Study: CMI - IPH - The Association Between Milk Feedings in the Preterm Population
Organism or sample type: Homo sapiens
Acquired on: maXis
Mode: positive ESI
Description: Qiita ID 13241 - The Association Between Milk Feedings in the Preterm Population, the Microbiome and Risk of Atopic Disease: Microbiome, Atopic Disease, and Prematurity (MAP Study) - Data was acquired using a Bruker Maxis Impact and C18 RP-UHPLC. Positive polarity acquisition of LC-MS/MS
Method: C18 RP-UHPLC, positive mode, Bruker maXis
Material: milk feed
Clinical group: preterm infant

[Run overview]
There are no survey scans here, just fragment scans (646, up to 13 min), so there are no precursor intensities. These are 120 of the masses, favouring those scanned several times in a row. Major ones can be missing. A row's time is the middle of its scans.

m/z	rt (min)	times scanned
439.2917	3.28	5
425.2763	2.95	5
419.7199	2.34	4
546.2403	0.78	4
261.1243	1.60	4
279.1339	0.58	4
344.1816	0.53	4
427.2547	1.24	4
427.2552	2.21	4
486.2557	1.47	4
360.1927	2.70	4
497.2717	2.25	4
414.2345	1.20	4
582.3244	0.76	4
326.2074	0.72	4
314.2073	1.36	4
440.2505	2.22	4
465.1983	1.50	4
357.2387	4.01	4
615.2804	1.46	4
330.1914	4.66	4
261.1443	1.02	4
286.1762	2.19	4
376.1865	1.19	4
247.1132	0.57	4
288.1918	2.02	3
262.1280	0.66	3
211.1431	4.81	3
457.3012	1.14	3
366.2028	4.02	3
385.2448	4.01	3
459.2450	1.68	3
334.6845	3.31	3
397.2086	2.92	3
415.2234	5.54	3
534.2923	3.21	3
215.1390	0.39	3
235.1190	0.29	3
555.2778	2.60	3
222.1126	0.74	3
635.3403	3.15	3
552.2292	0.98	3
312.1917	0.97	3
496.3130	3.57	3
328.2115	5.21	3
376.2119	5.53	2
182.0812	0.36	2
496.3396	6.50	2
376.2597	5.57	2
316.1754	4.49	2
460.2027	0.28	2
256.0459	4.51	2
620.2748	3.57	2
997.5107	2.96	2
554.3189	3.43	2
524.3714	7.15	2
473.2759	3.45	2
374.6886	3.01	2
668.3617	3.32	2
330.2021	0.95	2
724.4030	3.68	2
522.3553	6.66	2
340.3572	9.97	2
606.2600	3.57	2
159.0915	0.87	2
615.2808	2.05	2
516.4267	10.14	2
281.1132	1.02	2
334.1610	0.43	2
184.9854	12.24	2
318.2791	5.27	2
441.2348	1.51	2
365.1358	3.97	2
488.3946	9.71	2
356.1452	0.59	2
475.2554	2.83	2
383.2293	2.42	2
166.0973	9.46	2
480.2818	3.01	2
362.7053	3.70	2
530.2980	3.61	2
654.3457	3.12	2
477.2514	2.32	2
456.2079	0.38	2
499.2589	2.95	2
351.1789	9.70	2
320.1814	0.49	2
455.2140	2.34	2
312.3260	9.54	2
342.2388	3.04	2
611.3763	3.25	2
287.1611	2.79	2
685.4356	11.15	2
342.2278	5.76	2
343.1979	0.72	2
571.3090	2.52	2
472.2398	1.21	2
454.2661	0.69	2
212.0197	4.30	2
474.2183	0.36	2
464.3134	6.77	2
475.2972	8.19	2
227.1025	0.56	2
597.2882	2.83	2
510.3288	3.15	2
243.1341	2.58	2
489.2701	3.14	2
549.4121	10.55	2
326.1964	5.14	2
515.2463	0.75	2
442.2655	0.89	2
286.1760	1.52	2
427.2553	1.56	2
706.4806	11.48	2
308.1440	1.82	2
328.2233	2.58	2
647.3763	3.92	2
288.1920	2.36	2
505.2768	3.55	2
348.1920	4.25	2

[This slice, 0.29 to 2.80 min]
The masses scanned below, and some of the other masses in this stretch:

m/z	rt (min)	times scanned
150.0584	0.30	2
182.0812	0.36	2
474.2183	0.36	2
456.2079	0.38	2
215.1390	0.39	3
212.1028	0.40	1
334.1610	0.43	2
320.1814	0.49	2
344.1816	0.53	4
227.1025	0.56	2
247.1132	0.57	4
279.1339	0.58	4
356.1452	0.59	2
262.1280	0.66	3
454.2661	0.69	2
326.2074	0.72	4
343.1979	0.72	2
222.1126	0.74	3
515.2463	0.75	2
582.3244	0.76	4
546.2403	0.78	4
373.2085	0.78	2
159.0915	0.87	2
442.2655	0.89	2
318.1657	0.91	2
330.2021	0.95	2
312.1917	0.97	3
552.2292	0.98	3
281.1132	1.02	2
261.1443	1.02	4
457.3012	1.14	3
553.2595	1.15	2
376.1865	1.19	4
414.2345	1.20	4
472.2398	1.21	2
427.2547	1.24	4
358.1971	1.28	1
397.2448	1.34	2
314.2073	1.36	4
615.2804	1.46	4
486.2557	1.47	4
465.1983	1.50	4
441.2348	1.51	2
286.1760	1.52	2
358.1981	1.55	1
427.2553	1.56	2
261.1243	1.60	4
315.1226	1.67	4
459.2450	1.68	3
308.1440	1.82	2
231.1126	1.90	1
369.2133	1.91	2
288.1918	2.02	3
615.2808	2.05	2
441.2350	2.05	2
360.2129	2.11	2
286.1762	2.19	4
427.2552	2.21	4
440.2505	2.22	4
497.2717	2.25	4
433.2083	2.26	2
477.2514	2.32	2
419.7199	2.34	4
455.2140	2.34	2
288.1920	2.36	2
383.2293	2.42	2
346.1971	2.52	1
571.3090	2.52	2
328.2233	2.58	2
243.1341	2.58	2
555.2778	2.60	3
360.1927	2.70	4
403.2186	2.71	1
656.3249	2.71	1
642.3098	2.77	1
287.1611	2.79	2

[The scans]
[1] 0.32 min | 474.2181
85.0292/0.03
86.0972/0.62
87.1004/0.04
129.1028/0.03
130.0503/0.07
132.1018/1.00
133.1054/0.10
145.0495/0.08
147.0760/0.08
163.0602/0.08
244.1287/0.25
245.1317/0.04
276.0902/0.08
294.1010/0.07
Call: Composition C18H36NO13+; not identified further. Another ion of the same compound would help confirm this. Confidence 0.93.
Peak assignments:
- 86.0972 C5H12N+
- 130.0503 C5H8NO3+
- 132.1018 C6H14NO2+
- 145.0495 C6H9O4+
- 163.0602 C6H11O5+

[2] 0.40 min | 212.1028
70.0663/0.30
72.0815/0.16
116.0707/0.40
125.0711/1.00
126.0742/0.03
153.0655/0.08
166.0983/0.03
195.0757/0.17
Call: Ion C9H14N3O3+, likely [M+H]+ of C9H13N3O3; structure open. Confidence 0.93.
Peak assignments:
- 72.0815 C4H10N+
- 116.0707 C5H10NO2+
- 125.0711 C6H9N2O+
- 153.0655 C7H9N2O2+
- 195.0757 C9H11N2O3+

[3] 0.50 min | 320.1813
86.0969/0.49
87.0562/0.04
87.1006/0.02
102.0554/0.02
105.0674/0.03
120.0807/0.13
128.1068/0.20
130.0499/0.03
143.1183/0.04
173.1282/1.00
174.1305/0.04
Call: Ion C13H26N3O6+, likely [M+H]+ of C13H25N3O6; structure open. Confidence 0.99.
Possible structures for C13H25N3O6 [M+H]+ (probability):
- Ser-Ile-Thr, CCC(C)C(NC(=O)C(N)CO)C(=O)NC(C(=O)O)C(C)O: 0.26
- Ser-Leu-Thr, CC(C)CC(NC(=O)C(N)CO)C(=O)NC(C(=O)O)C(C)O: 0.11
- other: 0.63
Peak assignments:
- 86.0969 C5H12N+
- 87.0562 C3H7N2O+
- 120.0807 C8H10N+
- 128.1068 C7H14NO+
- 143.1183 C7H15N2O+
- 173.1282 C8H17N2O2+

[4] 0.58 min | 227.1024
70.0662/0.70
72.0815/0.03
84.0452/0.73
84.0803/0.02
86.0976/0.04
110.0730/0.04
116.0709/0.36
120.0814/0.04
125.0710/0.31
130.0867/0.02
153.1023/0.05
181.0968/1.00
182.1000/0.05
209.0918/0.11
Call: Composition C10H15N2O4+; not identified further. Confidence 1.00. Likely class: Carboxylic acids and derivatives.
Peak assignments:
- 84.0452 C4H6NO+
- 116.0709 C5H10NO2+
- 120.0814 C8H10N+
- 125.0710 C6H9N2O+
- 153.1023 C8H13N2O+
- 181.0968 C9H13N2O2+
- 209.0918 C10H13N2O3+

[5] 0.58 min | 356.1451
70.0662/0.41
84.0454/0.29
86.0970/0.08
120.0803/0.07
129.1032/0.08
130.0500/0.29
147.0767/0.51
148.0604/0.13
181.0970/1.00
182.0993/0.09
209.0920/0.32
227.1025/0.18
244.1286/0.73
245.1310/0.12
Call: Ion C15H22N3O7+, likely [M+H]+ of C15H21N3O7; structure open. Confidence 0.90.
Possible structures for C15H21N3O7 [M+H]+ (probability):
- O=C(O)CCC(NC(=O)C1CCCN1C(=O)C1CCC(=O)N1)C(=O)O (in silico): 0.15
- other: 0.85
Peak assignments:
- 70.0662 C4H8N+
- 84.0454 C4H6NO+
- 86.0970 C5H12N+
- 120.0803 C8H10N+
- 129.1032 C6H13N2O+
- 130.0500 C5H8NO3+
- 147.0767 C5H11N2O3+
- 148.0604 C5H10NO4+
- 181.0970 C9H13N2O2+
- 209.0920 C10H13N2O3+
- 227.1025 C10H15N2O4+
- 244.1286 C10H18N3O4+

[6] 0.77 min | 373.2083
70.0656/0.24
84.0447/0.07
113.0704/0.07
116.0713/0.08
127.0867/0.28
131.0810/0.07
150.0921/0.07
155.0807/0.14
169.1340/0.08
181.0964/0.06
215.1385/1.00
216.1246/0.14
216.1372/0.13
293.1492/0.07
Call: Ion C16H29N4O6+, likely [M+H]+ of C16H28N4O6; structure open. Confidence 0.94.
Possible structures for C16H28N4O6 [M+H]+ (probability):
- CC(C)C(NC(=O)C1CCCN1C(=O)C(NC(=O)CN)C(C)O)C(=O)O (in silico): 0.12
- other: 0.88
Peak assignments:
- 70.0656 C4H8N+
- 84.0447 C4H6NO+
- 113.0704 C5H9N2O+
- 116.0713 C5H10NO2+
- 127.0867 C6H11N2O+
- 131.0810 C5H11N2O2+
- 150.0921 C9H12NO+
- 155.0807 C7H11N2O2+
- 169.1340 C9H17N2O+
- 181.0964 C9H13N2O2+
- 215.1385 C10H19N2O3+
- 293.1492 C15H21N2O4+

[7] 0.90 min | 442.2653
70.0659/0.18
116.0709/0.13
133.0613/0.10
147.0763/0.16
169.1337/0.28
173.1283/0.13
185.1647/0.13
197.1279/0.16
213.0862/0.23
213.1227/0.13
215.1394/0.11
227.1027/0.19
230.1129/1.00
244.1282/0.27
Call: Ion C20H36N5O6+, likely [M+H]+ of C20H35N5O6; structure open. Confidence 0.89.
Possible structures for C20H35N5O6 [M+H]+ (probability):
- CCC(C)C(N)C(=O)NC(C(=O)N1CCCC1C(=O)NC(CC(N)=O)C(=O)O)C(C)C (in silico): 0.08
- CC(C)CC(N)C(=O)NC(C(=O)N1CCCC1C(=O)NC(CC(N)=O)C(=O)O)C(C)C (in silico): 0.04
- other: 0.88
Peak assignments:
- 70.0659 C4H8N+
- 116.0709 C5H10NO2+
- 133.0613 C4H9N2O3+
- 147.0763 C5H11N2O3+
- 169.1337 C9H17N2O+
- 173.1283 C8H17N2O2+
- 185.1647 C10H21N2O+
- 197.1279 C10H17N2O2+
- 213.1227 C10H17N2O3+
- 215.1394 C10H19N2O3+
- 227.1027 C10H15N2O4+
- 230.1129 C9H16N3O4+

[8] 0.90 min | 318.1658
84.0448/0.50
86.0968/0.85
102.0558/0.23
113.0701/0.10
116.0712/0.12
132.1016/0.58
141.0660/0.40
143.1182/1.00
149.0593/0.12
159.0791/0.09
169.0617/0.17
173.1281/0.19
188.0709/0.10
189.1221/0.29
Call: Ion C13H24N3O6+, likely [M+H]+ of C13H23N3O6; structure open. Confidence 0.97.
Possible structures for C13H23N3O6 [M+H]+ (probability):
- Glu-Gly-Leu, CC(C)CC(NC(=O)CNC(=O)C(N)CCC(=O)O)C(=O)O: 0.17
- Glu-Gly-Ile, CCC(C)C(NC(=O)CNC(=O)C(N)CCC(=O)O)C(=O)O: 0.04
- other: 0.79
Peak assignments:
- 84.0448 C4H6NO+
- 86.0968 C5H12N+
- 102.0558 C4H8NO2+
- 113.0701 C5H9N2O+
- 116.0712 C5H10NO2+
- 132.1016 C6H14NO2+
- 141.0660 C6H9N2O2+
- 143.1182 C7H15N2O+
- 149.0593 C9H9O2+
- 169.0617 C7H9N2O3+
- 173.1281 C8H17N2O2+
- 188.0709 C11H10NO2+

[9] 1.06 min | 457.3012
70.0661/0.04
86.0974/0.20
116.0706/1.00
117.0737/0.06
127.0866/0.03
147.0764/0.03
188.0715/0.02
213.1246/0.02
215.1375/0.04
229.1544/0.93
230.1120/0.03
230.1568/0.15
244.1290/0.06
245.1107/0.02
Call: Composition C22H41N4O6+; not identified further. Confidence 0.99.
Peak assignments:
- 86.0974 C5H12N+
- 116.0706 C5H10NO2+
- 229.1544 C11H21N2O3+
- 244.1290 C10H18N3O4+

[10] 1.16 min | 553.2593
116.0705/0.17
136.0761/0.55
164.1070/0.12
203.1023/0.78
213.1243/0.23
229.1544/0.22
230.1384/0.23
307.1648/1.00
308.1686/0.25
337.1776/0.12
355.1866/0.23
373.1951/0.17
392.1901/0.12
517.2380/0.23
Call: Losses from the precursor: 2 H2O to 517.2380, C6H12O6 to 373.1951, C12H20O10 to 229.1544. Low-mass fragments fit 164.1070 C10H14NO+, 136.0761 C8H10NO+, 116.0705 C5H10NO2+. Often a marker: 136.0761 (tyrosine immonium); isomers are possible. No formula scored well. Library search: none.

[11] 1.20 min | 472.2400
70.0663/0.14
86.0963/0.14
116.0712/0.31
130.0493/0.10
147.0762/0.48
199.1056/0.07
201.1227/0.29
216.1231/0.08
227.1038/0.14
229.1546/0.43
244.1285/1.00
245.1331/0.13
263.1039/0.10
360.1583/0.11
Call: Ion C20H34N5O8+, likely [M+H]+ of C20H33N5O8; structure open. Confidence 0.97. Likely class: Polypeptides.
Peak assignments:
- 86.0963 C5H12N+
- 116.0712 C5H10NO2+
- 130.0493 C5H8NO3+
- 147.0762 C5H11N2O3+
- 201.1227 C9H17N2O3+
- 216.1231 C10H18NO4+
- 229.1546 C11H21N2O3+
- 244.1285 C10H18N3O4+

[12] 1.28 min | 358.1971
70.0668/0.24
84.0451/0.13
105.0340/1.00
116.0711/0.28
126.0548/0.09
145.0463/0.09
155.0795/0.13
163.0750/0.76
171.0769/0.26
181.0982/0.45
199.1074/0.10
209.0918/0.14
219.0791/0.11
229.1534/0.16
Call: Best ion formula, uncertain: C16H28N3O6+. This spectrum alone may not be enough to confirm it. Confidence 0.60.
Peak assignments:
- 84.0451 C4H6NO+
- 105.0340 C7H5O+
- 116.0711 C5H10NO2+
- 126.0548 C6H8NO2+
- 163.0750 C10H11O2+
- 171.0769 C7H11N2O3+
- 181.0982 C9H13N2O2+
- 199.1074 C9H15N2O3+
- 209.0918 C10H13N2O3+

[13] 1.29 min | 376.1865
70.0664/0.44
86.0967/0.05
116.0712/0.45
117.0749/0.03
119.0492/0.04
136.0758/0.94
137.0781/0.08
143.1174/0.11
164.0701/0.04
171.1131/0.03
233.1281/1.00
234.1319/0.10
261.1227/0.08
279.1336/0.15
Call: Tentatively Pro-Tyr-Pro, O=C(NC(Cc1ccc(O)cc1)C(=O)N1CCCC1C(=O)O)C1CCCN1 or a related isomer (C19H25N3O5, [M+H]+). Confidence 0.62.
Peak assignments:
- 86.0967 C5H12N+
- 116.0712 C5H10NO2+
- 136.0758 C8H10NO+
- 143.1174 C7H15N2O+
- 233.1281 C13H17N2O2+
- 261.1227 C14H17N2O3+
- 279.1336 C14H19N2O4+

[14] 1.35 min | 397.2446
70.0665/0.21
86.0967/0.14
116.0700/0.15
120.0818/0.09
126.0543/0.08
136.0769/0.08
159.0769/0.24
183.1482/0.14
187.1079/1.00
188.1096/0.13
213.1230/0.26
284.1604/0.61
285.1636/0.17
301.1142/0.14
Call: Ion C19H33N4O5+, likely [M+H]+ of C19H32N4O5; structure open. Confidence 0.96.
Possible structures for C19H32N4O5 [M+H]+ (probability):
- CCC(C)C(N)C(=O)N1CCCC1C(=O)N1CCCC1C(=O)NC(C)C(=O)O (in silico): 0.09
- CC(C)CC(N)C(=O)N1CCCC1C(=O)N1CCCC1C(=O)NC(C)C(=O)O (in silico): 0.08
- other: 0.83
Peak assignments:
- 86.0967 C5H12N+
- 116.0700 C5H10NO2+
- 120.0818 C8H10N+
- 126.0543 C6H8NO2+
- 159.0769 C6H11N2O3+
- 187.1079 C8H15N2O3+
- 213.1230 C10H17N2O3+
- 284.1604 C13H22N3O4+

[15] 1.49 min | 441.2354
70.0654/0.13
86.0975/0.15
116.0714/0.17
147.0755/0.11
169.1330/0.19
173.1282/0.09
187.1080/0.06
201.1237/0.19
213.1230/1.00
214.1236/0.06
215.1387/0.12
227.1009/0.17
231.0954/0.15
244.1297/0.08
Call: Ion C20H33N4O7+, likely [M+H]+ of C20H32N4O7; structure open. Confidence 0.71.
Peak assignments:
- 70.0654 C4H8N+
- 86.0975 C5H12N+
- 116.0714 C5H10NO2+
- 147.0755 C5H11N2O3+
- 169.1330 C9H17N2O+
- 173.1282 C8H17N2O2+
- 187.1080 C8H15N2O3+
- 201.1237 C9H17N2O3+
- 213.1230 C10H17N2O3+
- 215.1387 C10H19N2O3+
- 244.1297 C10H18N3O4+

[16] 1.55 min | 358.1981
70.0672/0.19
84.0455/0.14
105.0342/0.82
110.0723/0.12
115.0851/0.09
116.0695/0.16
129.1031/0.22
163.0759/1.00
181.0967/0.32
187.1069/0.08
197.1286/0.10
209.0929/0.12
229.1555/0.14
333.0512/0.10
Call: Losses from the precursor: C5H7NO3 to 229.1555. No formula scored well. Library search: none.

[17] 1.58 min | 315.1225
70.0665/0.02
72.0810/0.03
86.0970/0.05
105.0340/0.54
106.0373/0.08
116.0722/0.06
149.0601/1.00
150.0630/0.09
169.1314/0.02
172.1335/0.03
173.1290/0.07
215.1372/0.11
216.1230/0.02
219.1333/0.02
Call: [M+H]+ of C18H18O5, probably Diethylene glycol dibenzoate, O=C(OCCOCCOC(=O)c1ccccc1)c1ccccc1. This scan alone may not settle the call. Confidence 0.87.
Possible structures for C18H18O5 [M+H]+ (probability):
- Diethylene glycol dibenzoate, O=C(OCCOCCOC(=O)c1ccccc1)c1ccccc1: 0.87
- other: 0.13
Peak assignments:
- 105.0340 C7H5O+ benzoyl
- 149.0601 C9H9O2+ (*CCOC(=O)c1ccccc1)

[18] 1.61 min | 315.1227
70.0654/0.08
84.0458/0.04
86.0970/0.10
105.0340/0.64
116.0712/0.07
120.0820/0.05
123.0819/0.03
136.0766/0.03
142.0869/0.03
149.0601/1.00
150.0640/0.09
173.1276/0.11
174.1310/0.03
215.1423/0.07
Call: Tentatively Diethylene glycol dibenzoate, O=C(OCCOCCOC(=O)c1ccccc1)c1ccccc1 (C18H18O5, [M+H]+). Confidence 0.67. Likely class: Benzene and substituted derivatives.
Possible structures for C18H18O5 [M+H]+ (probability):
- Diethylene glycol dibenzoate, O=C(OCCOCCOC(=O)c1ccccc1)c1ccccc1: 0.67
- other: 0.33
Peak assignments:
- 105.0340 C7H5O+
- 149.0601 C9H9O2+
- 215.1423 C15H19O+

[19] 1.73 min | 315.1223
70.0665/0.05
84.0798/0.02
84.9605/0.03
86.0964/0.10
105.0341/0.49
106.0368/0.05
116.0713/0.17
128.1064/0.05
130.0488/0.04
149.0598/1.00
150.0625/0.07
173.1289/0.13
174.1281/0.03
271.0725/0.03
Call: Low-mass fragments fit 173.1289 C8H17N2O2+, 86.0964 C5H12N+. No formula scored well. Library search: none.

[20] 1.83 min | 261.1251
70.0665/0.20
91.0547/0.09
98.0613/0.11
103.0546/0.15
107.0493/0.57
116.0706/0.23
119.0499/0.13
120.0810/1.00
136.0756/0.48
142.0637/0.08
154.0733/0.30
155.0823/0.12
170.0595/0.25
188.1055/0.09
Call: Tentatively cyclo(tyrosyl-prolyl), O=C1NC(Cc2ccc(O)cc2)C(=O)N2CCCC12 or a related isomer (C14H16N2O3, [M+H]+). Confidence 0.53.
Possible structures for C14H16N2O3 [M+H]+ (probability):
- cyclo(tyrosyl-prolyl), O=C1NC(Cc2ccc(O)cc2)C(=O)N2CCCC12: 0.20
- other: 0.80
Peak assignments:
- 91.0547 C7H7+
- 103.0546 C8H7+
- 107.0493 C7H7O+
- 116.0706 C5H10NO2+
- 119.0499 C8H7O+
- 120.0810 C8H10N+
- 136.0756 C8H10NO+
- 154.0733 C7H10N2O2+•
- 155.0823 C7H11N2O2+
- 170.0595 C11H8NO+

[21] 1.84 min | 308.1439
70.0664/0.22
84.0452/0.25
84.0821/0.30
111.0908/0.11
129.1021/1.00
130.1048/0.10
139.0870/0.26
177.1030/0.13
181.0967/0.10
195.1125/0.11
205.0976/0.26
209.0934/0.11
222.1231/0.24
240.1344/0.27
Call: Low-mass fragments fit 139.0870 C7H11N2O+, 129.1021 C6H13N2O+. No formula scored well. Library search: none.

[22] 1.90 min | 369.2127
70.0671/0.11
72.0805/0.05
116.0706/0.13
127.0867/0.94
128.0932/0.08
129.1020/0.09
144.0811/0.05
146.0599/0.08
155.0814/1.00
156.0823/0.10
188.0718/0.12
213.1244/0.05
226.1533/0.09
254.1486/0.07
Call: Ion C17H29N4O5+, likely [M+H]+ of C17H28N4O5; structure open. Confidence 1.00. Likely class: Polypeptides.
Possible structures for C17H28N4O5 [M+H]+ (probability):
- CC(C)C(NC(=O)C1CCCN1C(=O)CN)C(=O)N1CCCC1C(=O)O (in silico): 0.18
- other: 0.82
Peak assignments:
- 72.0805 C4H10N+
- 116.0706 C5H10NO2+
- 127.0867 C6H11N2O+
- 129.1020 C6H13N2O+
- 144.0811 C10H10N+
- 146.0599 C9H8NO+
- 155.0814 C7H11N2O2+
- 213.1244 C10H17N2O3+

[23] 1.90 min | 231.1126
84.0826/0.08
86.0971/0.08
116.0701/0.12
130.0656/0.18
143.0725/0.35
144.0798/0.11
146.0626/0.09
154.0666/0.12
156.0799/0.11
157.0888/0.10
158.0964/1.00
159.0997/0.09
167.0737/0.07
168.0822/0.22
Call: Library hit: Tetrahydroharman-3-carboxylic acid; C13H14N2O2; [M+H]+; CC1NC(C(=O)O)Cc2c1[nH]c1ccccc21.
Peak assignments:
- 130.0656 C9H8N+ indolylmethyl (quinolinium)
- 143.0725 C10H9N+•
- 157.0888 C11H11N+•
- 158.0964 C11H12N+

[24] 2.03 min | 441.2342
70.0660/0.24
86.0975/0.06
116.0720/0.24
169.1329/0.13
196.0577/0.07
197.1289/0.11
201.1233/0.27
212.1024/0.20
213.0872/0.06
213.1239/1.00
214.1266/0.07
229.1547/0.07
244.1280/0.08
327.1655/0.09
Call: Ion C20H33N4O7+, likely [M+H]+ of C20H32N4O7; structure open. Confidence 0.74.
Peak assignments:
- 70.0660 C4H8N+
- 169.1329 C9H17N2O+
- 197.1289 C10H17N2O2+
- 201.1233 C9H17N2O3+
- 212.1024 C9H14N3O3+
- 213.0872 C9H13N2O4+
- 213.1239 C10H17N2O3+
- 229.1547 C11H21N2O3+
- 327.1655 C14H23N4O5+

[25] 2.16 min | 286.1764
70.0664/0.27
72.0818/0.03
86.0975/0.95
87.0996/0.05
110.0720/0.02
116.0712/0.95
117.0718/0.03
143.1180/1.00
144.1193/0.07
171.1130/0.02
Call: Ion C13H24N3O4+, likely [M+H]+ of C13H23N3O4; structure open. Confidence 0.93. Likely class: Carboxylic acids and derivatives. This scan alone may not settle the call.
Possible structures for C13H23N3O4 [M+H]+ (probability):
- Gly-Ile-Pro, CCC(C)C(NC(=O)CN)C(=O)N1CCCC1C(=O)O: 0.45
- Gly-Leu-Pro, CC(C)CC(NC(=O)CN)C(=O)N1CCCC1C(=O)O: 0.06
- other: 0.49
Peak assignments:
- 86.0975 C5H12N+
- 116.0712 C5H10NO2+
- 143.1180 C7H15N2O+

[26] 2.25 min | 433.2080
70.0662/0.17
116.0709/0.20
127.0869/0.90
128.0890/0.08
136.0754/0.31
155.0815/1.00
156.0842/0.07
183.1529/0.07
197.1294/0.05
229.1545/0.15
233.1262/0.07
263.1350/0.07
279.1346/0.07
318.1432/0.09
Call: Ion C21H29N4O6+, likely [M+H]+ of C21H28N4O6; structure open. Confidence 0.99.
Possible structures for C21H28N4O6 [M+H]+ (probability):
- NCC(=O)N1CCCC1C(=O)NC(Cc1ccc(O)cc1)C(=O)N1CCCC1C(=O)O (in silico): 0.22
- other: 0.78
Peak assignments:
- 116.0709 C5H10NO2+
- 127.0869 C6H11N2O+
- 136.0754 C8H10NO+
- 155.0815 C7H11N2O2+
- 197.1294 C10H17N2O2+
- 229.1545 C11H21N2O3+
- 263.1350 C9H19N4O5+
- 279.1346 C14H19N2O4+

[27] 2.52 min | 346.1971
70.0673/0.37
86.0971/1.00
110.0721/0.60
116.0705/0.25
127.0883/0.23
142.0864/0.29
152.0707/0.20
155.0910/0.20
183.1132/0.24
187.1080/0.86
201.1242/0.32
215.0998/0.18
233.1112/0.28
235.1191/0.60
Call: Ion C15H28N3O6+, likely [M+H]+ of C15H27N3O6; structure open. Confidence 0.98.
Peak assignments:
- 86.0971 C5H12N+
- 110.0721 C5H8N3+
- 116.0705 C5H10NO2+
- 142.0864 C7H12NO2+
- 152.0707 C8H10NO2+
- 183.1132 C9H15N2O2+
- 187.1080 C8H15N2O3+
- 201.1242 C9H17N2O3+

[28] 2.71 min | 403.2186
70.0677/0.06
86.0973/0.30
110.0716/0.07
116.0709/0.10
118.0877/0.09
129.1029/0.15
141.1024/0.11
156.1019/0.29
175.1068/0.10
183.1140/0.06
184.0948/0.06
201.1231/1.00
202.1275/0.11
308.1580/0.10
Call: Ion C17H31N4O7+, likely [M+H]+ of C17H30N4O7; structure open. Confidence 0.94.
Possible structures for C17H30N4O7 [M+H]+ (probability):
- CC(C)CC(NC(=O)C(N)CC(=O)O)C(=O)NCC(=O)NC(C(=O)O)C(C)C (in silico): 0.05
- CCC(C)C(NC(=O)C(N)CC(=O)O)C(=O)NCC(=O)NC(C(=O)O)C(C)C (in silico): 0.05
- other: 0.90
Peak assignments:
- 86.0973 C5H12N+
- 110.0716 C5H8N3+
- 116.0709 C5H10NO2+
- 129.1029 C6H13N2O+
- 141.1024 C7H13N2O+
- 156.1019 C8H14NO2+
- 201.1231 C9H17N2O3+

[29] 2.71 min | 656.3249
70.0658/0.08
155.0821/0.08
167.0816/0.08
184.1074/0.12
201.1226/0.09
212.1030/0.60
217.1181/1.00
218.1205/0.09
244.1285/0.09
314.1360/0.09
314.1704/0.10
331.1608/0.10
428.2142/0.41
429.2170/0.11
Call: Ion C28H46N7O11+, likely [M+H]+ of C28H45N7O11; structure open. Confidence 0.96.
Peak assignments:
- 70.0658 C4H8N+
- 155.0821 C7H11N2O2+
- 167.0816 C8H11N2O2+
- 184.1074 C8H14N3O2+
- 201.1226 C9H17N2O3+
- 212.1030 C9H14N3O3+
- 217.1181 C9H17N2O4+
- 244.1285 C10H18N3O4+
- 314.1704 C14H24N3O5+

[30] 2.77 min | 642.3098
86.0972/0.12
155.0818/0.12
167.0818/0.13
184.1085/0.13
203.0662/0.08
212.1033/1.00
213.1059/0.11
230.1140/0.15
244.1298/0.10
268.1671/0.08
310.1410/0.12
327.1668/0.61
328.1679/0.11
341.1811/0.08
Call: Ion C27H44N7O11+, likely [M+H]+ of C27H43N7O11; structure open. Confidence 0.94.
Peak assignments:
- 86.0972 C5H12N+
- 155.0818 C7H11N2O2+
- 167.0818 C8H11N2O2+
- 184.1085 C8H14N3O2+
- 203.0662 C7H11N2O5+
- 212.1033 C9H14N3O3+
- 230.1140 C9H16N3O4+
- 327.1668 C14H23N4O5+

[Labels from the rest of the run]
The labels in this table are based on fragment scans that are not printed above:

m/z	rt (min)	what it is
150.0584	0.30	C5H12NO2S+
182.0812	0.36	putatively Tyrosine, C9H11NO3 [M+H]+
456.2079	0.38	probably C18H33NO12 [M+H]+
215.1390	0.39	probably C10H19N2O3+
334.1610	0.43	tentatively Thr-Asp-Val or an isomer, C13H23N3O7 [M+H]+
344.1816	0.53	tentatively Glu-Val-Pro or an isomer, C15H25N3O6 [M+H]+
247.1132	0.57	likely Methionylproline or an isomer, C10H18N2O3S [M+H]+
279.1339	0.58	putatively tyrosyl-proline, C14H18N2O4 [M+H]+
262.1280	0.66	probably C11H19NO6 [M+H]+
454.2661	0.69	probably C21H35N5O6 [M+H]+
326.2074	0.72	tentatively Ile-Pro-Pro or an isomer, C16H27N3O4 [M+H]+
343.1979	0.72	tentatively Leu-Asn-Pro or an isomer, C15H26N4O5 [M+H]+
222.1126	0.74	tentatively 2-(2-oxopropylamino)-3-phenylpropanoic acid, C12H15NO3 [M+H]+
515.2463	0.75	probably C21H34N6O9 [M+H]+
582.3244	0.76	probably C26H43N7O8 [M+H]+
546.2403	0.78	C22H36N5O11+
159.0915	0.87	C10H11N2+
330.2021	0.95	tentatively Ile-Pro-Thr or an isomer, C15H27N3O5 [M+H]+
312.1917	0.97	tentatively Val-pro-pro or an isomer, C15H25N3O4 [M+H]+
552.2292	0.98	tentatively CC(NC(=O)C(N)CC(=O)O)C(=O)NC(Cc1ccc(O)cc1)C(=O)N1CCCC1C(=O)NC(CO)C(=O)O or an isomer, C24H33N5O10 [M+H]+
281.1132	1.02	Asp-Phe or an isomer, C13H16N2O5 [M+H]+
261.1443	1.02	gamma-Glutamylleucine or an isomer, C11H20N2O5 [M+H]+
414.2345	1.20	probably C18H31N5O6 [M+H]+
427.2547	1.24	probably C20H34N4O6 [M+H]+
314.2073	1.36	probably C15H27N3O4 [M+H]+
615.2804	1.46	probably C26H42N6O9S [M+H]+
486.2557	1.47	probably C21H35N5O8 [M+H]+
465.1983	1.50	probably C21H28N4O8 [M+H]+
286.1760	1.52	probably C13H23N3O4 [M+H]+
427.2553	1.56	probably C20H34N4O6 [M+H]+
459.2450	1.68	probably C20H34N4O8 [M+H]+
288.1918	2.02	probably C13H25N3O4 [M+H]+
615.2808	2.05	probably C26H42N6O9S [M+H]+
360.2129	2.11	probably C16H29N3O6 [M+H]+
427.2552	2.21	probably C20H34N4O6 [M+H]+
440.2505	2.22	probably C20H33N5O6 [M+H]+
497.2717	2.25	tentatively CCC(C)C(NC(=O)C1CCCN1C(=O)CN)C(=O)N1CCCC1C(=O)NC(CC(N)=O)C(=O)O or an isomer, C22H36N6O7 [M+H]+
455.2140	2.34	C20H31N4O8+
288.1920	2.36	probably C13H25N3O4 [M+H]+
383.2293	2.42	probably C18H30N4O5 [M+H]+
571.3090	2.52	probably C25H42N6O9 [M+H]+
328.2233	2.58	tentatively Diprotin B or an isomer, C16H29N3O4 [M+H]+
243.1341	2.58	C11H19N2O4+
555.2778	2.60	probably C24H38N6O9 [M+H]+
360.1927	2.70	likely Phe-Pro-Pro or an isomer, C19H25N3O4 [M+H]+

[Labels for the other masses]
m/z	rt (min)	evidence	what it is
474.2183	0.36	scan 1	probably C18H36NO13+
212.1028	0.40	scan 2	probably C9H13N3O3 [M+H]+
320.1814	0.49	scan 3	probably C13H25N3O6 [M+H]+
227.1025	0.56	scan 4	C10H15N2O4+
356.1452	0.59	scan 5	probably C15H21N3O7 [M+H]+
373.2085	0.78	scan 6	probably C16H28N4O6 [M+H]+
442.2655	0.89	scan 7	probably C20H35N5O6 [M+H]+
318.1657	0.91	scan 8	probably C13H23N3O6 [M+H]+
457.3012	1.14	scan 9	C22H41N4O6+
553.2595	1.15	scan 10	unknown
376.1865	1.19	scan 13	tentatively Pro-Tyr-Pro or an isomer, C19H25N3O5 [M+H]+
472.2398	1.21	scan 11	probably C20H33N5O8 [M+H]+
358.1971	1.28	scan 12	tentatively C16H28N3O6+
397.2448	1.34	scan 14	probably C19H32N4O5 [M+H]+
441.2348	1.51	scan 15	probably C20H32N4O7 [M+H]+
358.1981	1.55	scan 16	unknown
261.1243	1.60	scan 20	tentatively cyclo(tyrosyl-prolyl) or an isomer, C14H16N2O3 [M+H]+
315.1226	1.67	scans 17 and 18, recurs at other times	likely Diethylene glycol dibenzoate, C18H18O5 [M+H]+, usually a lab contaminant (perhaps background, or a peak's tail)
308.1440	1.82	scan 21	unknown
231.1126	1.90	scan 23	putatively Tetrahydroharman-3-carboxylic acid, C13H14N2O2 [M+H]+
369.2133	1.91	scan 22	probably C17H28N4O5 [M+H]+
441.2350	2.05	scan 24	probably C20H32N4O7 [M+H]+
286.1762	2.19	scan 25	probably C13H23N3O4 [M+H]+
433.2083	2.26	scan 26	probably C21H28N4O6 [M+H]+
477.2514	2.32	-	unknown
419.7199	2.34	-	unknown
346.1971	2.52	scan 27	probably C15H27N3O6 [M+H]+
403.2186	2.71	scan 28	probably C17H30N4O7 [M+H]+
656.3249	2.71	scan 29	probably C28H45N7O11 [M+H]+
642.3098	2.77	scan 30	probably C27H43N7O11 [M+H]+
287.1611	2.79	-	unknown